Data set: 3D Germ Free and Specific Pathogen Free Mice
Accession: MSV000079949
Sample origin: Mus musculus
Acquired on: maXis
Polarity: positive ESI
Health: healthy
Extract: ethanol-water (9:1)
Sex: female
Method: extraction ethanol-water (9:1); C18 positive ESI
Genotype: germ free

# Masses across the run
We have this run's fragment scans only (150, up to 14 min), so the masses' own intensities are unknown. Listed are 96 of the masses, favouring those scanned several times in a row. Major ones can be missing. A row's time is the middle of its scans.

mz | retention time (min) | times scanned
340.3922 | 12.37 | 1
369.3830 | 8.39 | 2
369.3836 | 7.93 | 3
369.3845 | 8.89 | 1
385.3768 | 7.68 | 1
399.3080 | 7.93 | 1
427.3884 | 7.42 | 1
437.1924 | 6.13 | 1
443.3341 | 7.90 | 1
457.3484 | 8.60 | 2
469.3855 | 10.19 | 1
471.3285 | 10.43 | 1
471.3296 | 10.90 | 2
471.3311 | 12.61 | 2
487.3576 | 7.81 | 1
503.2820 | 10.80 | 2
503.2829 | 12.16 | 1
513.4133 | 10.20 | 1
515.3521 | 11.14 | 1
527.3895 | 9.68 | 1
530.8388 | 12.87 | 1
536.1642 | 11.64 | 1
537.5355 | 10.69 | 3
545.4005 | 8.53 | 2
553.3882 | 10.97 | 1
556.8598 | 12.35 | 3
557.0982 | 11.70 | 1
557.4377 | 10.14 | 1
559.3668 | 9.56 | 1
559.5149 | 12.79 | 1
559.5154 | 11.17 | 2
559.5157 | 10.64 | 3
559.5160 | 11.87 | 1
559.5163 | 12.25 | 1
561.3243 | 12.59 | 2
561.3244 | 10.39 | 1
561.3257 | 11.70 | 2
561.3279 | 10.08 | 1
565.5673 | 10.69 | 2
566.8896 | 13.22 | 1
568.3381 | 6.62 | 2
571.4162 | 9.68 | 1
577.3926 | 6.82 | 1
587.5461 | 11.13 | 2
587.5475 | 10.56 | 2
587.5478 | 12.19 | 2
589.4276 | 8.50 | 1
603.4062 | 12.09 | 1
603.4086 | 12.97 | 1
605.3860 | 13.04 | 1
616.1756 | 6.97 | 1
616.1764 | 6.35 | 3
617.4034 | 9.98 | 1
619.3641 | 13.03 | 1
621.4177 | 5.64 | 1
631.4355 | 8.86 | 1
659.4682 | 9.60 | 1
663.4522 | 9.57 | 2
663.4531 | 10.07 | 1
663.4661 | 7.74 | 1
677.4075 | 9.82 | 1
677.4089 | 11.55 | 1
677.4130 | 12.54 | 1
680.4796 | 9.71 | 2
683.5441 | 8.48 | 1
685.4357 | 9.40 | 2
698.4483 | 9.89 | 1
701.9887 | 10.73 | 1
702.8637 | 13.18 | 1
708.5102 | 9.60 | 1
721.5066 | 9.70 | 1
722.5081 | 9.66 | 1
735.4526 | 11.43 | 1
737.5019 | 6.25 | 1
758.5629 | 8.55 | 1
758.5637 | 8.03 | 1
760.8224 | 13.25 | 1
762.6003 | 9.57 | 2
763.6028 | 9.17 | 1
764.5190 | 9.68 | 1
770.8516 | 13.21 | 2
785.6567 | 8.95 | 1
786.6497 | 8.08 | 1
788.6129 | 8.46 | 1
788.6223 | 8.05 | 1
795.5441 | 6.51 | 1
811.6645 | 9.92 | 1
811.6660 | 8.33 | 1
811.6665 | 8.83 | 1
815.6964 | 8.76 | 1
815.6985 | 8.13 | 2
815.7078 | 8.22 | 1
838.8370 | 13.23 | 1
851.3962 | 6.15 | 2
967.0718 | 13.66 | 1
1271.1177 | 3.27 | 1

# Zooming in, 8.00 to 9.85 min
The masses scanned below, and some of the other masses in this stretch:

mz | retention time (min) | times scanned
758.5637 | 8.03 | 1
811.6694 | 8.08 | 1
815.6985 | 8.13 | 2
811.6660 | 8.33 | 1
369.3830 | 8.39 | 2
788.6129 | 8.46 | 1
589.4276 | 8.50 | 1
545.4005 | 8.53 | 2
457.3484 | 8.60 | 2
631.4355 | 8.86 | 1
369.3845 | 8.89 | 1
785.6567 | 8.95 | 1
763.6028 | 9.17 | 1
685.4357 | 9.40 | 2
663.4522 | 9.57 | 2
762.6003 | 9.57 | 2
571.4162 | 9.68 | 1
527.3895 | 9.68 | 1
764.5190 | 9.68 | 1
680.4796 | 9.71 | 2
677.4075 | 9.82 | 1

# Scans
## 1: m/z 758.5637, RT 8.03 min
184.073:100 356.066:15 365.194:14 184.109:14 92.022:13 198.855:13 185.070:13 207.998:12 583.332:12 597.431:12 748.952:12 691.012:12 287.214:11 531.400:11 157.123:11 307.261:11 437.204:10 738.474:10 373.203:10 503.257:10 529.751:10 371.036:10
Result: Tentative composition C42H81NO8P+. This scan alone may not settle the call.

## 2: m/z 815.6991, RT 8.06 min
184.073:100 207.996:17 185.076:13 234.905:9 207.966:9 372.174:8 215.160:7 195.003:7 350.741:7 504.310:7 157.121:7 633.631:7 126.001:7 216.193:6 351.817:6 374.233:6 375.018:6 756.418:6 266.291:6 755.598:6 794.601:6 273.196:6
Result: SM 42:1;O2, C47H95N2O6P, [M+H]+; sphingomyelin by its class-specific fragments.
Peak formulas, by exact mass:
- 184.073: C5H15NO4P+
- 273.196: C17H25N2O+

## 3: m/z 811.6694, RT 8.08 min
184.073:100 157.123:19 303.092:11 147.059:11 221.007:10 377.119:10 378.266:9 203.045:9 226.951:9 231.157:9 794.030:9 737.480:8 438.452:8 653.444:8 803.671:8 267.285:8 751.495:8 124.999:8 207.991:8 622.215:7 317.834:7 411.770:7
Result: Lipid: SM 42:3;O2 (C47H91N2O6P, [M+H]+). Only the total of carbons and double bonds is known.
Peak formulas, by exact mass:
- 124.999: C4HN2O3+
- 157.123: C9H17O2+
- 184.073: C5H15NO4P+
- 203.045: C10H7N2O3+

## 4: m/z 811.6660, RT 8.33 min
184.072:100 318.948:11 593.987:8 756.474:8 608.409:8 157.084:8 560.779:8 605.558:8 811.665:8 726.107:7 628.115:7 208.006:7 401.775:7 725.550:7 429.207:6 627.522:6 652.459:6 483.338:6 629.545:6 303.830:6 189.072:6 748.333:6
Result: C47H92N2O6P+; most likely C47H91N2O6P as [M+H]+. No structure assigned. Estimated probability 0.77. Likely class: Sphingolipids.
Peak formulas, by exact mass:
- 184.072: C5H15NO4P+
- 605.558: C38H73N2O3+
- 627.522: C36H72N2O4P+ (loss of C11H20O2)
- 811.665: precursor

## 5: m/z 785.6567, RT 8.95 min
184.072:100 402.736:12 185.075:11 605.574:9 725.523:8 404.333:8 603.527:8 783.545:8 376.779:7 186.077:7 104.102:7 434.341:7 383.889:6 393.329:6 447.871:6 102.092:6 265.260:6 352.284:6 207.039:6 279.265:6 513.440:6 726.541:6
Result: Tentatively the lipid SM 40:2;O2 (C45H89N2O6P, [M+H]+). Estimated probability 0.58.
Peak formulas, by exact mass:
- 102.092: C5H12NO+
- 184.072: C5H15NO4P+
- 352.284: C21H38NO3+
- 404.333: C29H42N+
- 434.341: C23H49NO4P+

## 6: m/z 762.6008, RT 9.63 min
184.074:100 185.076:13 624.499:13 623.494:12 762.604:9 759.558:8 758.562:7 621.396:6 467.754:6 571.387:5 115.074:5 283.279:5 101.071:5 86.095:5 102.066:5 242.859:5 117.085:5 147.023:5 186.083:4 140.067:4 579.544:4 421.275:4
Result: Level 3: PC 34:0 | C42H84NO8P | [M+H]+.
Peak formulas, by exact mass:
- 184.074: C5H15NO4P+
- 624.499: C33H71NO7P+ (loss of C9H14O)
- 762.604: precursor

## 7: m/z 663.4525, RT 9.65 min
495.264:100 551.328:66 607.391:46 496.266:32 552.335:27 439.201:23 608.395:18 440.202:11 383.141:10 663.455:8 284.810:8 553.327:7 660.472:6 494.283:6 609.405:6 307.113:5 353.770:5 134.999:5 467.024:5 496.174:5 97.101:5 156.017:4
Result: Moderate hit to Tris(2,4-di-tert-butylphenyl)phosphate, CC(C)(C)c1ccc(OP(=O)(Oc2ccc(C(C)(C)C)cc2C(C)(C)C)Oc2ccc(C(C)(C)C)cc2C(C)(C)C)c(C(C)(C)C)c1; C42H63O4P as [M+H]+. The formula is firmer than the structure. Class: Organic acids and derivatives / Organic phosphoric acids and derivatives.
Peak formulas, by exact mass:
- 383.141: C22H24O4P+
- 439.201: C26H32O4P+
- 495.264: C30H40O4P+ (loss of C12H24)
- 551.328: C34H48O4P+ (loss of C8H16)
- 552.335: C34H49O4P+•
- 607.391: C38H56O4P+ (loss of C4H8)
- 663.455: precursor

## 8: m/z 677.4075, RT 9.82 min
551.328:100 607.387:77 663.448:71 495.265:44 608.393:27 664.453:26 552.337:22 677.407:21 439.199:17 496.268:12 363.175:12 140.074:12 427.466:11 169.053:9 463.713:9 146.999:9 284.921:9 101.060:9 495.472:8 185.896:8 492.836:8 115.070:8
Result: No formula scored well. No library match.

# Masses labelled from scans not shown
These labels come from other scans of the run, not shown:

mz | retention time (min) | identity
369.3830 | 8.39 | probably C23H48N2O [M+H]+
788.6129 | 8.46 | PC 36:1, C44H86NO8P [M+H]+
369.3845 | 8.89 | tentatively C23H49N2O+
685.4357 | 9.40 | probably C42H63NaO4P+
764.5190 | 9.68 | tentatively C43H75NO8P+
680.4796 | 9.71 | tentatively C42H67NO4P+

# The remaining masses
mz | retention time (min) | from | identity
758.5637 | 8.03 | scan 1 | tentatively C42H81NO8P+
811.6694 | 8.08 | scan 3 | SM 42:3;O2, C47H91N2O6P [M+H]+
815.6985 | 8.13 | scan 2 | SM 42:1;O2, C47H95N2O6P [M+H]+
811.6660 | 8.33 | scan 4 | probably C47H91N2O6P [M+H]+
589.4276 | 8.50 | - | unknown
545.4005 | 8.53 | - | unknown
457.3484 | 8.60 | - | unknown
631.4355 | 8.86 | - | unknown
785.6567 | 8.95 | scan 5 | tentatively SM 40:2;O2, C45H89N2O6P [M+H]+
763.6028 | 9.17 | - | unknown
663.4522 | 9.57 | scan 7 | tentatively Tris(2,4-di-tert-butylphenyl)phosphate or an isomer, C42H63O4P [M+H]+, usually a lab contaminant
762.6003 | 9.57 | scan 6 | PC 34:0, C42H84NO8P [M+H]+
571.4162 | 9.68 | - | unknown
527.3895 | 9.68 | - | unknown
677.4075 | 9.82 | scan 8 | unknown